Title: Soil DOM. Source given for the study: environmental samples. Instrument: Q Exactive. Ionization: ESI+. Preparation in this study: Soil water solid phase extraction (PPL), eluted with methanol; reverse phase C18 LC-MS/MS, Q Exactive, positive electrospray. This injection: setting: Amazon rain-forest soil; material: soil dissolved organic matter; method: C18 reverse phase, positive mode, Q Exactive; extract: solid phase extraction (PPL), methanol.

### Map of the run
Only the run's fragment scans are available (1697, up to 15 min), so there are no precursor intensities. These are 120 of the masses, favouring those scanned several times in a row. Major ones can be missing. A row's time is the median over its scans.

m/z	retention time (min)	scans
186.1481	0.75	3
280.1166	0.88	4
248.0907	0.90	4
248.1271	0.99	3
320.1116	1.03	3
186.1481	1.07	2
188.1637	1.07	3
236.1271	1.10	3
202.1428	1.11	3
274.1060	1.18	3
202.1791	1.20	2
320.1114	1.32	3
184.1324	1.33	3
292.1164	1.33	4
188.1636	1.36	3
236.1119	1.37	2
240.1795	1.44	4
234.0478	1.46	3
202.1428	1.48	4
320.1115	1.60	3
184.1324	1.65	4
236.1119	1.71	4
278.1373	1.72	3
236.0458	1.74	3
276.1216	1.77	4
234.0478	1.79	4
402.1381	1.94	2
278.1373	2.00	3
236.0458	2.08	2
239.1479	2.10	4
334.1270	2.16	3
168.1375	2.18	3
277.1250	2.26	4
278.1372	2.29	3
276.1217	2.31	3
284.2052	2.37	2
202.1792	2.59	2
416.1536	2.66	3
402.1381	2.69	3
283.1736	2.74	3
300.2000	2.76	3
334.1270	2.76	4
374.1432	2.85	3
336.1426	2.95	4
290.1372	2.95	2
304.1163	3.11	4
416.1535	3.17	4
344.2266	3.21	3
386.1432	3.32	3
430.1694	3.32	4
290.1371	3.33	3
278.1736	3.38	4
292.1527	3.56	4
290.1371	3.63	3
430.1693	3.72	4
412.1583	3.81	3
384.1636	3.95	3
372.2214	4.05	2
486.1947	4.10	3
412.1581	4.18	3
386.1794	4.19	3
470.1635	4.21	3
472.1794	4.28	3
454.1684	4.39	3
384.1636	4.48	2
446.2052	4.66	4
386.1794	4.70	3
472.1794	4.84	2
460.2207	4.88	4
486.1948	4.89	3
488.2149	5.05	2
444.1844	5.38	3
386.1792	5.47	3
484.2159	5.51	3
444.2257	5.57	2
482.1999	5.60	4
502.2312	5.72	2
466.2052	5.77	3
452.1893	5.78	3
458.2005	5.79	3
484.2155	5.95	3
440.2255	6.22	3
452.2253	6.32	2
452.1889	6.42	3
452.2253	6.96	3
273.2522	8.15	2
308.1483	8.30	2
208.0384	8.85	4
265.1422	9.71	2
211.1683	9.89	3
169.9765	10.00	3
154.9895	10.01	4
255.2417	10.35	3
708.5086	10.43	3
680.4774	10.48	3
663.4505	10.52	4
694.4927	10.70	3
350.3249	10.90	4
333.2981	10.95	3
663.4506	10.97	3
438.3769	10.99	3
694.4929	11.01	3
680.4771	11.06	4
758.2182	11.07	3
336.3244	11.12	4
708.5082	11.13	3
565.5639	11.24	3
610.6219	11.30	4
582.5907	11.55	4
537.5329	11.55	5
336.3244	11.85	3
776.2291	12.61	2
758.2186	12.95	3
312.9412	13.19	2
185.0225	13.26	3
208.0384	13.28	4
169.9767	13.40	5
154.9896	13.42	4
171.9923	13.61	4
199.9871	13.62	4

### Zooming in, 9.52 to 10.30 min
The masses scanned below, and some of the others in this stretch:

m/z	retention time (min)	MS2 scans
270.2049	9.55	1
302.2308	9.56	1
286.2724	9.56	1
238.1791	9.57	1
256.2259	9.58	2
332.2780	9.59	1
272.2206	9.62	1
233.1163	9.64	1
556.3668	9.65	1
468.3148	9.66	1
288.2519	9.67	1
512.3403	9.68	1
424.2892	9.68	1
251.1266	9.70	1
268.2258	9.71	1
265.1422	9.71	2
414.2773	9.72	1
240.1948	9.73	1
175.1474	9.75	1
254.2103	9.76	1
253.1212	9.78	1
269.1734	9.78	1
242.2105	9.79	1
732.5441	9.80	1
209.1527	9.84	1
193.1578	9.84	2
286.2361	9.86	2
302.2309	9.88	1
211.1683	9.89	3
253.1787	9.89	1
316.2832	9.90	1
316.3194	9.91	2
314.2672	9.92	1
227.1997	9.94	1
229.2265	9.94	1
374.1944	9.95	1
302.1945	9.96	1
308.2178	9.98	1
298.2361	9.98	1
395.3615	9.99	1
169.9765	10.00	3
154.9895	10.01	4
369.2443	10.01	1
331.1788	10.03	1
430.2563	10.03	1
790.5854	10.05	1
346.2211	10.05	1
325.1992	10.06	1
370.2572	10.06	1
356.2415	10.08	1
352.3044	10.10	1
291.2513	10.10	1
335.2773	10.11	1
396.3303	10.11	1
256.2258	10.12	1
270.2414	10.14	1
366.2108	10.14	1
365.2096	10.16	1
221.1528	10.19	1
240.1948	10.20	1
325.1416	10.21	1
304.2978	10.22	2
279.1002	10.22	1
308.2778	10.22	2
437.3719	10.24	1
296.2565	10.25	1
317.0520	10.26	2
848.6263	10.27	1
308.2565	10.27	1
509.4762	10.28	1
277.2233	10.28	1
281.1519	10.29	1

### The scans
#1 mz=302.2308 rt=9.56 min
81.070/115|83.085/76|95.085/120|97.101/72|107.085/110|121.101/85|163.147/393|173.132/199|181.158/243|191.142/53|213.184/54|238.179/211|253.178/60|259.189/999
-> Best ion formula, uncertain: C16H32NO4+. Estimated probability 0.79.
Peak assignments:
- m/z 259.189 C14H27O4+
- m/z 238.179 C14H24NO2+
- m/z 213.184 C13H25O2+
- m/z 191.142 C13H19O+
- m/z 181.158 C12H21O+
- m/z 173.132 C13H17+
- m/z 163.147 C12H19+
- m/z 121.101 C9H13+
- m/z 107.085 C8H11+
- m/z 97.101 C7H13+
- m/z 95.085 C7H11+
- m/z 83.085 C6H11+
- m/z 81.070 C6H9+

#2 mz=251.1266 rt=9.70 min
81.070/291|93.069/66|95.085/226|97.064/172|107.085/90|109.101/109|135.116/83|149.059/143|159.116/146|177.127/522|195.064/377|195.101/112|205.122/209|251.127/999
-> Composition C14H19O4+; not identified further. Estimated probability 1.00.
Peak assignments:
- m/z 251.127 precursor
- m/z 205.122 C13H17O2+
- m/z 195.101 C11H15O3+
- m/z 195.064 C10H11O4+
- m/z 177.127 C12H17O+
- m/z 159.116 C12H15+
- m/z 149.059 C9H9O2+
- m/z 135.116 C10H15+
- m/z 109.101 C8H13+
- m/z 107.085 C8H11+
- m/z 97.064 C6H9O+
- m/z 95.085 C7H11+
- m/z 93.069 C7H9+
- m/z 81.070 C6H9+

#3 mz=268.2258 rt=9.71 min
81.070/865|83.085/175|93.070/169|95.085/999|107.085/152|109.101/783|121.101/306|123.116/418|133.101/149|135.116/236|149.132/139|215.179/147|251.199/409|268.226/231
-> Composition C16H30NO2+; not identified further. Estimated probability 0.97.
Peak assignments:
- m/z 268.226 precursor
- m/z 251.199 C16H27O2+
- m/z 215.179 C16H23+
- m/z 149.132 C11H17+
- m/z 135.116 C10H15+
- m/z 133.101 C10H13+
- m/z 123.116 C9H15+
- m/z 121.101 C9H13+
- m/z 109.101 C8H13+
- m/z 107.085 C8H11+
- m/z 95.085 C7H11+
- m/z 93.070 C7H9+
- m/z 83.085 C6H11+
- m/z 81.070 C6H9+

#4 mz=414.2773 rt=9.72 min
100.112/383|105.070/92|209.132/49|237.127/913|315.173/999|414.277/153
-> Ion C29H36NO+, likely [M+H]+ of C29H35NO; structure open. Estimated probability 0.98. Likely class: Benzene and substituted derivatives.
Peak assignments:
- m/z 414.277 precursor
- m/z 315.173 C23H23O+
- m/z 237.127 C17H17O+
- m/z 209.132 C16H17+
- m/z 105.070 C8H9+
- m/z 100.112 C6H14N+

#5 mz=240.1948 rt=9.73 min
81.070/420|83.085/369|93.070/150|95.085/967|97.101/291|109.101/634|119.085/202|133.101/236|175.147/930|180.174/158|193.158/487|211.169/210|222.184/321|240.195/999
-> Composition C14H26NO2+; not identified further. Estimated probability 1.00.
Peak assignments:
- m/z 240.195 precursor
- m/z 222.184 C14H24NO+
- m/z 211.169 C13H23O2+
- m/z 193.158 C13H21O+
- m/z 180.174 C12H22N+
- m/z 175.147 C13H19+
- m/z 119.085 C9H11+
- m/z 109.101 C8H13+
- m/z 97.101 C7H13+
- m/z 95.085 C7H11+
- m/z 93.070 C7H9+
- m/z 83.085 C6H11+
- m/z 81.070 C6H9+

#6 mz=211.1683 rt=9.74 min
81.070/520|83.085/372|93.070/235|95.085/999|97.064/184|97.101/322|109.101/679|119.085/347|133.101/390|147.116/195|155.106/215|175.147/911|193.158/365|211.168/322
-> Composition C13H23O2+; not identified further. Estimated probability 1.00.
Peak assignments:
- m/z 211.168 precursor
- m/z 193.158 C13H21O+
- m/z 175.147 C13H19+
- m/z 155.106 C9H15O2+
- m/z 147.116 C11H15+
- m/z 133.101 C10H13+
- m/z 109.101 C8H13+
- m/z 97.101 C7H13+
- m/z 97.064 C6H9O+
- m/z 95.085 C7H11+
- m/z 93.070 C7H9+
- m/z 83.085 C6H11+
- m/z 81.070 C6H9+

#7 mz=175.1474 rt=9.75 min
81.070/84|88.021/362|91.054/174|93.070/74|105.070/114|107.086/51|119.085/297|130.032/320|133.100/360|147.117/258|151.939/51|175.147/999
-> Composition C13H19+; not identified further. May be an in-source fragment. Estimated probability 1.00.
Peak assignments:
- m/z 175.147 precursor
- m/z 147.117 C11H15+
- m/z 133.100 C10H13+
- m/z 119.085 C9H11+
- m/z 107.086 C8H11+
- m/z 105.070 C8H9+
- m/z 93.070 C7H9+
- m/z 91.054 C7H7+
- m/z 81.070 C6H9+

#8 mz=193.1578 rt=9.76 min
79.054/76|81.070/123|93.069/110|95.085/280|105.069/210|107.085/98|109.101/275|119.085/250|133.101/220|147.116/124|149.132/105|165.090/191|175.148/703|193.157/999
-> Composition C13H21O+; not identified further. Estimated probability 1.00.
Peak assignments:
- m/z 193.157 precursor
- m/z 175.148 C13H19+
- m/z 149.132 C11H17+
- m/z 147.116 C11H15+
- m/z 133.101 C10H13+
- m/z 119.085 C9H11+
- m/z 109.101 C8H13+
- m/z 107.085 C8H11+
- m/z 105.069 C8H9+
- m/z 95.085 C7H11+
- m/z 93.069 C7H9+
- m/z 81.070 C6H9+
- m/z 79.054 C6H7+

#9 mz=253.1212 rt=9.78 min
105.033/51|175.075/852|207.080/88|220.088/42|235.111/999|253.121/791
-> Ion C17H17O2+, likely [M+H]+ of C17H16O2; structure open. Estimated probability 0.99.
Peak assignments:
- m/z 253.121 precursor
- m/z 235.111 C17H15O+
- m/z 207.080 C15H11O+
- m/z 175.075 C11H11O2+
- m/z 105.033 C7H5O+

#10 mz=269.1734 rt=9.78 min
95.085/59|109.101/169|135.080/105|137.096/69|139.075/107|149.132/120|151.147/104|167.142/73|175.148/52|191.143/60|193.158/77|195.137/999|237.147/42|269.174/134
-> Composition C15H25O4+; not identified further. Estimated probability 1.00.
Peak assignments:
- m/z 269.174 precursor
- m/z 237.147 C14H21O3+
- m/z 195.137 C12H19O2+
- m/z 193.158 C13H21O+
- m/z 191.143 C13H19O+
- m/z 175.148 C13H19+
- m/z 167.142 C11H19O+
- m/z 151.147 C11H19+
- m/z 149.132 C11H17+
- m/z 139.075 C8H11O2+
- m/z 137.096 C9H13O+
- m/z 135.080 C9H11O+
- m/z 109.101 C8H13+
- m/z 95.085 C7H11+

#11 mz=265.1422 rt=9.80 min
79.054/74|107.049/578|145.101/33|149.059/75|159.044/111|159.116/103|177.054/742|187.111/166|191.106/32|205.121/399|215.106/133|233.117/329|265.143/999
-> Composition C15H21O4+; not identified further. Estimated probability 1.00.
Peak assignments:
- m/z 265.143 precursor
- m/z 233.117 C14H17O3+
- m/z 215.106 C14H15O2+
- m/z 205.121 C13H17O2+
- m/z 191.106 C12H15O2+
- m/z 187.111 C13H15O+
- m/z 177.054 C10H9O3+
- m/z 159.116 C12H15+
- m/z 149.059 C9H9O2+
- m/z 145.101 C11H13+
- m/z 107.049 C7H7O+
- m/z 79.054 C6H7+

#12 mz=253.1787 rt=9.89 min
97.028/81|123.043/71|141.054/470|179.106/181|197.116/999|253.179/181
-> Ion C15H25O3+, likely [M+H]+ of C15H24O3; structure open. Estimated probability 0.94.
Chance of each structure for C15H24O3 [M+H]+:
- 5,7-ditert-butyl-8-oxabicyclo[3.2.1]octane-3,6-dione, CC(C)(C)C1C(=O)C2(C(C)(C)C)CC(=O)CC1O2 (0.09)
- CC(C)(C)CC(=O)C=CC=CC(=O)OC(C)(C)C (in silico) (0.04)
- not listed (0.87)
Peak assignments:
- m/z 253.179 precursor
- m/z 197.116 C11H17O3+
- m/z 179.106 C11H15O2+
- m/z 141.054 C7H9O3+
- m/z 123.043 C7H7O2+
- m/z 97.028 C5H5O2+

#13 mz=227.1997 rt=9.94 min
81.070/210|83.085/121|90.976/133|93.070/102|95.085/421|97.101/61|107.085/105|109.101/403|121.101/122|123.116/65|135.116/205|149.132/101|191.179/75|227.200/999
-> Composition C14H27O2+; not identified further. Estimated probability 1.00.
Peak assignments:
- m/z 227.200 precursor
- m/z 191.179 C14H23+
- m/z 149.132 C11H17+
- m/z 123.116 C9H15+
- m/z 121.101 C9H13+
- m/z 109.101 C8H13+
- m/z 107.085 C8H11+
- m/z 97.101 C7H13+
- m/z 95.085 C7H11+
- m/z 93.070 C7H9+
- m/z 83.085 C6H11+
- m/z 81.070 C6H9+

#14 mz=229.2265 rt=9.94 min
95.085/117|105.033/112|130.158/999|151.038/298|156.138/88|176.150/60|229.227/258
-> Ion C13H29N2O+, likely [M+H]+ of C13H28N2O; structure open. Estimated probability 0.96.
Chance of each structure for C13H28N2O [M+H]+:
- 1,1,3-tributylurea, CCCCNC(=O)N(CCCC)CCCC (0.22)
- not listed (0.78)
Peak assignments:
- m/z 229.227 precursor
- m/z 156.138 C9H18NO+
- m/z 130.158 C8H20N+
- m/z 95.085 C7H11+

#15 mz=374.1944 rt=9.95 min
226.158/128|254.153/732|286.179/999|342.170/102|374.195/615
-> Tentatively Cc1ccc(-c2nc(CCCCC3COC(C)(C(=O)O)OC3)c(C)o2)cc1 or a related isomer (C21H27NO5, [M+H]+). Estimated probability 0.59.
Chance of each structure for C21H27NO5 [M+H]+:
- Cc1ccc(-c2nc(CCCCC3COC(C)(C(=O)O)OC3)c(C)o2)cc1 (0.16)
- Spirotetramat, CCOC(=O)OC1=C(c2cc(C)ccc2C)C(=O)NC12CCC(OC)CC2 (0.04)
- not listed (0.80)
Peak assignments:
- m/z 374.195 precursor
- m/z 286.179 C18H24NO2+
- m/z 254.153 C17H20NO+
- m/z 226.158 C16H20N+

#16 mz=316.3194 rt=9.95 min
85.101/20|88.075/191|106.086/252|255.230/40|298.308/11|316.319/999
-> Composition C19H42NO2+; not identified further. Estimated probability 1.00.
Peak assignments:
- m/z 316.319 precursor
- m/z 298.308 C19H40NO+
- m/z 85.101 C6H13+

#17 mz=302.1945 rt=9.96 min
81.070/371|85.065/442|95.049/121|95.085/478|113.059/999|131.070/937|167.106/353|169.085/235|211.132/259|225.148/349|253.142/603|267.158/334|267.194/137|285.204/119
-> Ion C15H28NO5+, likely [M+NH4]+ of C15H24O5; structure open. Estimated probability 0.98.
Peak assignments:
- m/z 267.158 C15H23O4+
- m/z 253.142 C14H21O4+
- m/z 225.148 C13H21O3+
- m/z 211.132 C12H19O3+
- m/z 169.085 C9H13O3+
- m/z 167.106 C10H15O2+
- m/z 131.070 C6H11O3+
- m/z 113.059 C6H9O2+
- m/z 95.085 C7H11+
- m/z 95.049 C6H7O+
- m/z 85.065 C5H9O+
- m/z 81.070 C6H9+

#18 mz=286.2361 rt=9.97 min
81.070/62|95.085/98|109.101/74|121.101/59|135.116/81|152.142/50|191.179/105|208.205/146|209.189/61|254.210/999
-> Ion C16H32NO3+, likely [M+H]+ of C16H31NO3; structure open. Estimated probability 0.99.
Peak assignments:
- m/z 254.210 C15H28NO2+
- m/z 209.189 C14H25O+
- m/z 208.205 C14H26N+
- m/z 191.179 C14H23+
- m/z 152.142 C10H18N+
- m/z 135.116 C10H15+
- m/z 121.101 C9H13+
- m/z 109.101 C8H13+
- m/z 95.085 C7H11+
- m/z 81.070 C6H9+

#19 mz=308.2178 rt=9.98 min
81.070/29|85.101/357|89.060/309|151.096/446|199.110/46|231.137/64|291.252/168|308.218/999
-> Ion C16H31NNaO3+, likely [M+Na]+ of C16H31NO3; structure open. This ion alone may not settle the call. Estimated probability 0.92.
Peak assignments:
- m/z 308.218 precursor
- m/z 85.101 C6H13+
- m/z 81.070 C6H9+

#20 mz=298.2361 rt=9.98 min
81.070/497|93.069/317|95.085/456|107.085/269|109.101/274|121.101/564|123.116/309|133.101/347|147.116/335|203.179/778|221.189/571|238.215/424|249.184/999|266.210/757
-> Composition C17H32NO3+; not identified further. Estimated probability 0.97.
Peak assignments:
- m/z 266.210 C16H28NO2+
- m/z 249.184 C16H25O2+
- m/z 238.215 C15H28NO+
- m/z 221.189 C15H25O+
- m/z 203.179 C15H23+
- m/z 147.116 C11H15+
- m/z 133.101 C10H13+
- m/z 123.116 C9H15+
- m/z 121.101 C9H13+
- m/z 109.101 C8H13+
- m/z 107.085 C8H11+
- m/z 95.085 C7H11+
- m/z 93.069 C7H9+
- m/z 81.070 C6H9+

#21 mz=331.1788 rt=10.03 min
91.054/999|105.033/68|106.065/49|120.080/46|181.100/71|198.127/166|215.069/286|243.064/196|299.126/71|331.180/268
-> Best ion formula, uncertain: C22H23N2O+. Estimated probability 0.51.
Peak assignments:
- m/z 331.180 precursor
- m/z 198.127 C14H16N+
- m/z 181.100 C14H13+
- m/z 120.080 C8H10N+
- m/z 106.065 C7H8N+
- m/z 105.033 C7H5O+
- m/z 91.054 C7H7+

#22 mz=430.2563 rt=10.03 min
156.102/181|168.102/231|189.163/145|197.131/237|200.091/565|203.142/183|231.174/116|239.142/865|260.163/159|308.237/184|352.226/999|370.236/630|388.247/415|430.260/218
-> Composition C25H36NO5+; not identified further. Estimated probability 1.00.
Peak assignments:
- m/z 430.260 precursor
- m/z 388.247 C23H34NO4+
- m/z 370.236 C23H32NO3+
- m/z 352.226 C23H30NO2+
- m/z 308.237 C22H30N+
- m/z 260.163 C16H22NO2+
- m/z 239.142 C17H19O+
- m/z 231.174 C16H23O+
- m/z 203.142 C14H19O+
- m/z 200.091 C9H14NO4+
- m/z 197.131 C15H17+
- m/z 189.163 C14H21+
- m/z 168.102 C9H14NO2+
- m/z 156.102 C8H14NO2+

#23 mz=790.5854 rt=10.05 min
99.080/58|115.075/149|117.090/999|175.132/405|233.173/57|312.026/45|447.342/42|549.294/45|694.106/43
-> [M+NH4]+ of C39H80O14, probably CC(O)COC(C)COC(C)COC(C)COC(C)COC(C)COC(C)COC(C)COC(C)COC(C)COC(C)COC(C)COC(C)CO. Estimated probability 0.74. Likely class: Organooxygen compounds.
Chance of each structure for C39H80O14 [M+NH4]+:
- CC(O)COC(C)COC(C)COC(C)COC(C)COC(C)COC(C)COC(C)COC(C)COC(C)COC(C)COC(C)COC(C)CO (0.74)
- not listed (0.26)
Peak assignments:
- m/z 233.173 C12H25O4+
- m/z 175.132 C9H19O3+
- m/z 117.090 C6H13O2+
- m/z 115.075 C6H11O2+
- m/z 99.080 C6H11O+

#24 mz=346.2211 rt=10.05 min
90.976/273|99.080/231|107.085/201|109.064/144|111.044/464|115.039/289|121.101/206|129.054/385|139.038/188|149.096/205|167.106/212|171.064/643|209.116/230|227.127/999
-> Ion C17H32NO6+, likely [M+NH4]+ of C17H28O6; structure open. Estimated probability 0.97.
Peak assignments:
- m/z 227.127 C12H19O4+
- m/z 171.064 C8H11O4+
- m/z 167.106 C10H15O2+
- m/z 149.096 C10H13O+
- m/z 139.038 C7H7O3+
- m/z 129.054 C6H9O3+
- m/z 121.101 C9H13+
- m/z 115.039 C5H7O3+
- m/z 111.044 C6H7O2+
- m/z 109.064 C7H9O+
- m/z 107.085 C8H11+
- m/z 99.080 C6H11O+

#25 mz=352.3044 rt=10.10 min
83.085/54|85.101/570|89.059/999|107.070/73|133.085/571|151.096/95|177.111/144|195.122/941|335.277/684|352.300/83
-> Ion C18H42NO5+, likely [M+NH4]+ of C18H38O5; structure open. Estimated probability 0.99. Likely class: Organooxygen compounds.
Chance of each structure for C18H38O5 [M+NH4]+:
- 2-[2-[2-(2-decoxyethoxy)ethoxy]ethoxy]ethanol, CCCCCCCCCCOCCOCCOCCOCCO (0.37)
- 2-[2-[2-[2-(8-methylnonoxy)ethoxy]ethoxy]ethoxy]ethanol, CC(C)CCCCCCCOCCOCCOCCOCCO (0.05)
- not listed (0.58)
Peak assignments:
- m/z 335.277 C18H39O5+
- m/z 195.122 C8H19O5+
- m/z 151.096 C6H15O4+
- m/z 107.070 C4H11O3+
- m/z 85.101 C6H13+
- m/z 83.085 C6H11+

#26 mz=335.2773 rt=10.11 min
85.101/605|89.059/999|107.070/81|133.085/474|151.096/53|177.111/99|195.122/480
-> Elutes with scan 25, and the two masses fit one molecule, C18H38O5, as [M+NH4]+ there and [M+H]+ here. So this ion is probably C18H39O5+.
Peak assignments:
- m/z 195.122 C8H19O5+
- m/z 151.096 C6H15O4+
- m/z 107.070 C4H11O3+
- m/z 85.101 C6H13+

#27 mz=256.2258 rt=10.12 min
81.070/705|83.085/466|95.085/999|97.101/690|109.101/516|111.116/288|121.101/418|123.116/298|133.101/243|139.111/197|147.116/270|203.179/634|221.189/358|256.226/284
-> Composition C15H30NO2+; not identified further. Estimated probability 0.99.
Peak assignments:
- m/z 256.226 precursor
- m/z 221.189 C15H25O+
- m/z 203.179 C15H23+
- m/z 139.111 C9H15O+
- m/z 133.101 C10H13+
- m/z 123.116 C9H15+
- m/z 121.101 C9H13+
- m/z 111.116 C8H15+
- m/z 109.101 C8H13+
- m/z 97.101 C7H13+
- m/z 95.085 C7H11+
- m/z 83.085 C6H11+
- m/z 81.070 C6H9+

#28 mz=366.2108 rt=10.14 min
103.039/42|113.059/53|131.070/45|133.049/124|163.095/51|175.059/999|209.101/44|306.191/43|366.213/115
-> Composition C16H32NO8+; not identified further. Estimated probability 0.93.
Peak assignments:
- m/z 366.213 precursor
- m/z 209.101 C8H17O6+
- m/z 175.059 C7H11O5+
- m/z 163.095 C7H15O4+
- m/z 133.049 C5H9O4+
- m/z 131.070 C6H11O3+
- m/z 113.059 C6H9O2+
- m/z 103.039 C4H7O3+

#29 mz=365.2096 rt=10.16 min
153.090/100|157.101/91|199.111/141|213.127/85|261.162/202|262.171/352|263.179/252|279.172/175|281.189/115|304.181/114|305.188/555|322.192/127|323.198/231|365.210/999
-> Composition C24H29O3+; not identified further. Estimated probability 0.96. Likely class: Steroids and steroid derivatives.
Peak assignments:
- m/z 365.210 precursor
- m/z 323.198 C22H27O2+
- m/z 322.192 C22H26O2+•
- m/z 305.188 C22H25O+
- m/z 304.181 C22H24O+•
- m/z 281.189 C20H25O+
- m/z 263.179 C20H23+
- m/z 262.171 C20H22+•
- m/z 261.162 C20H21+
- m/z 213.127 C15H17O+
- m/z 199.111 C14H15O+
- m/z 157.101 C12H13+
- m/z 153.090 C9H13O2+

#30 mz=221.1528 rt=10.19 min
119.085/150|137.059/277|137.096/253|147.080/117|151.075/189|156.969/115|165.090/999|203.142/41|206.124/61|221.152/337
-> Composition C14H21O2+; not identified further. Estimated probability 1.00.
Peak assignments:
- m/z 221.152 precursor
- m/z 203.142 C14H19O+
- m/z 165.090 C10H13O2+
- m/z 151.075 C9H11O2+
- m/z 147.080 C10H11O+
- m/z 137.096 C9H13O+
- m/z 137.059 C8H9O2+
- m/z 119.085 C9H11+

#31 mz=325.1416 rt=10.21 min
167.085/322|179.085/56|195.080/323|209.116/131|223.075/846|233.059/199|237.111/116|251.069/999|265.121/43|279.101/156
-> Composition C20H21O4+; not identified further. Estimated probability 1.00.
Peak assignments:
- m/z 279.101 C18H15O3+
- m/z 265.121 C18H17O2+
- m/z 251.069 C16H11O3+
- m/z 237.111 C13H17O4+
- m/z 223.075 C15H11O2+
- m/z 209.116 C12H17O3+
- m/z 195.080 C14H11O+
- m/z 179.085 C14H11+
- m/z 167.085 C13H11+

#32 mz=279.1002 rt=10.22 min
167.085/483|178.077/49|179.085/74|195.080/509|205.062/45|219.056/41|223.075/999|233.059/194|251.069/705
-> Composition C18H15O3+; not identified further. Estimated probability 1.00.
Peak assignments:
- m/z 251.069 C16H11O3+
- m/z 233.059 C16H9O2+
- m/z 223.075 C15H11O2+
- m/z 195.080 C14H11O+
- m/z 179.085 C14H11+
- m/z 167.085 C13H11+

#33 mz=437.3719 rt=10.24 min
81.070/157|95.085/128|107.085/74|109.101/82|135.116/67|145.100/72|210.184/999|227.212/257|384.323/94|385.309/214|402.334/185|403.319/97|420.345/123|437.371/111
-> Composition C26H49N2O3+; not identified further. Estimated probability 0.93.
Peak assignments:
- m/z 437.371 precursor
- m/z 420.345 C26H46NO3+
- m/z 402.334 C26H44NO2+
- m/z 227.212 C13H27N2O+
- m/z 210.184 C13H24NO+
- m/z 145.100 C11H13+
- m/z 135.116 C10H15+
- m/z 109.101 C8H13+
- m/z 107.085 C8H11+
- m/z 95.085 C7H11+
- m/z 81.070 C6H9+

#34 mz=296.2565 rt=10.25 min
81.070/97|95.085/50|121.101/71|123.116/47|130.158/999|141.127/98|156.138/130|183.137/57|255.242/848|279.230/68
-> Composition C18H34NO2+; not identified further. Estimated probability 0.93.
Peak assignments:
- m/z 279.230 C18H31O2+
- m/z 183.137 C11H19O2+
- m/z 156.138 C9H18NO+
- m/z 141.127 C9H17O+
- m/z 130.158 C8H20N+
- m/z 123.116 C9H15+
- m/z 121.101 C9H13+
- m/z 95.085 C7H11+
- m/z 81.070 C6H9+

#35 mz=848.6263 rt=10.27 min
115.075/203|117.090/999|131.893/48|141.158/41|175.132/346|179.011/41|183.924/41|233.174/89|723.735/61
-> [M+NH4]+ of C42H86O15, probably CC(O)COC(C)COC(C)COC(C)COC(C)COC(C)COC(C)COC(C)COC(C)COC(C)COC(C)COC(C)COC(C)COC(C)CO. Estimated probability 0.76. Likely class: Organooxygen compounds.
Chance of each structure for C42H86O15 [M+NH4]+:
- CC(O)COC(C)COC(C)COC(C)COC(C)COC(C)COC(C)COC(C)COC(C)COC(C)COC(C)COC(C)COC(C)COC(C)CO (0.76)
- not listed (0.24)
Peak assignments:
- m/z 233.174 C12H25O4+
- m/z 175.132 C9H19O3+
- m/z 117.090 C6H13O2+
- m/z 115.075 C6H11O2+

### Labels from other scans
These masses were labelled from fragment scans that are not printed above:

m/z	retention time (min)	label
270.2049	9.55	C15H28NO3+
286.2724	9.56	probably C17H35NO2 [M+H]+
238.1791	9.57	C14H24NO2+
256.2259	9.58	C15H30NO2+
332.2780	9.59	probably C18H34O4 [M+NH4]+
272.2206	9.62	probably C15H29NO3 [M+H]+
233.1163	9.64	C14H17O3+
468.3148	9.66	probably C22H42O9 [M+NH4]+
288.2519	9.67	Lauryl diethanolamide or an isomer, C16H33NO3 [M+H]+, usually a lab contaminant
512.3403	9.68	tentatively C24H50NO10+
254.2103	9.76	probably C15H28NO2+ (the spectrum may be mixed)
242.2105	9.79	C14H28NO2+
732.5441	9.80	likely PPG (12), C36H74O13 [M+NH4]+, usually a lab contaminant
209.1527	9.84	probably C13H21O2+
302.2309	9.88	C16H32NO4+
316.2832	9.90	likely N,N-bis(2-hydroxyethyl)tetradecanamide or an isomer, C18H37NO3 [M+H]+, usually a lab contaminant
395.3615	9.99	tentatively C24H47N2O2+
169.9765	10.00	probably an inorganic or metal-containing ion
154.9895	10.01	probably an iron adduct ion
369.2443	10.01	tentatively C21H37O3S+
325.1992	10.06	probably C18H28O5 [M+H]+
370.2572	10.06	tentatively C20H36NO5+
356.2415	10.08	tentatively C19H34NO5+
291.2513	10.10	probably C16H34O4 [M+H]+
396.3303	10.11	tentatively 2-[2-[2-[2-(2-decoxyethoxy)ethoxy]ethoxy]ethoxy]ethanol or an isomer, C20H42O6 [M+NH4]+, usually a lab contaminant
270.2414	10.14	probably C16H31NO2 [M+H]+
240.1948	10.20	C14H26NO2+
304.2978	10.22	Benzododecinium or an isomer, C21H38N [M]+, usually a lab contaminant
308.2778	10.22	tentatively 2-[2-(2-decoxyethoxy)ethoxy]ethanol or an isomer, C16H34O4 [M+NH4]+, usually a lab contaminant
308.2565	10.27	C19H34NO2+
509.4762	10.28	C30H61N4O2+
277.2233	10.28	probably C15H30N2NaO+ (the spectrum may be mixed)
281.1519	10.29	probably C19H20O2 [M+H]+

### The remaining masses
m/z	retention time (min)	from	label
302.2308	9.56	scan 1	tentatively C16H32NO4+
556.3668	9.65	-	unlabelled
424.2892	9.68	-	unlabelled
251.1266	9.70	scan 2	C14H19O4+
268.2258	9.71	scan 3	C16H30NO2+
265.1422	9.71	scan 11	C15H21O4+
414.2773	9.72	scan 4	probably C29H35NO [M+H]+
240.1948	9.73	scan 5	C14H26NO2+
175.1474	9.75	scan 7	C13H19+
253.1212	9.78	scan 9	probably C17H16O2 [M+H]+
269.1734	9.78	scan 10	C15H25O4+
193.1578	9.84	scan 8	C13H21O+
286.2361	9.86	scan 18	probably C16H31NO3 [M+H]+
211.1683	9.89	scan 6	C13H23O2+
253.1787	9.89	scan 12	probably C15H24O3 [M+H]+
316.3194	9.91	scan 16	C19H42NO2+
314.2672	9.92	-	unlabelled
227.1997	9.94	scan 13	C14H27O2+
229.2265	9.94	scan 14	probably C13H28N2O [M+H]+
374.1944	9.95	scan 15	tentatively Cc1ccc(-c2nc(CCCCC3COC(C)(C(=O)O)OC3)c(C)o2)cc1 or an isomer, C21H27NO5 [M+H]+
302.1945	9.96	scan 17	probably C15H24O5 [M+NH4]+
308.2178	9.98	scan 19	probably C16H31NO3 [M+Na]+
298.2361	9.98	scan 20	C17H32NO3+
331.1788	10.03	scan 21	tentatively C22H23N2O+
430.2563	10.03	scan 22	C25H36NO5+
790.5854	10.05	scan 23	likely CC(O)COC(C)COC(C)COC(C)COC(C)COC(C)COC(C)COC(C)COC(C)COC(C)COC(C)COC(C)COC(C)CO, C39H80O14 [M+NH4]+, usually a lab contaminant
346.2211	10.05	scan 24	probably C17H28O6 [M+NH4]+
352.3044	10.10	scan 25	probably C18H38O5 [M+NH4]+
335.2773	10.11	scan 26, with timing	probably [M+H]+ of the molecule that gives 352.3044 (C18H38O5)
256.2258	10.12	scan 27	C15H30NO2+
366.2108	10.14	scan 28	C16H32NO8+
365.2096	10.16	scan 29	C24H29O3+
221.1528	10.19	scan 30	C14H21O2+
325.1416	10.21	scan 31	C20H21O4+
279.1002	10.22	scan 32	C18H15O3+
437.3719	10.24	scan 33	C26H49N2O3+
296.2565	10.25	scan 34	C18H34NO2+
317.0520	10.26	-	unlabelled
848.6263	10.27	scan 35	likely CC(O)COC(C)COC(C)COC(C)COC(C)COC(C)COC(C)COC(C)COC(C)COC(C)COC(C)COC(C)COC(C)COC(C)CO, C42H86O15 [M+NH4]+, usually a lab contaminant

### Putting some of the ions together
- At 10.10 min, 2 masses probably come from one molecule, C18H38O5: 352.3044 [M+NH4]+ and 335.2773 [M+H]+.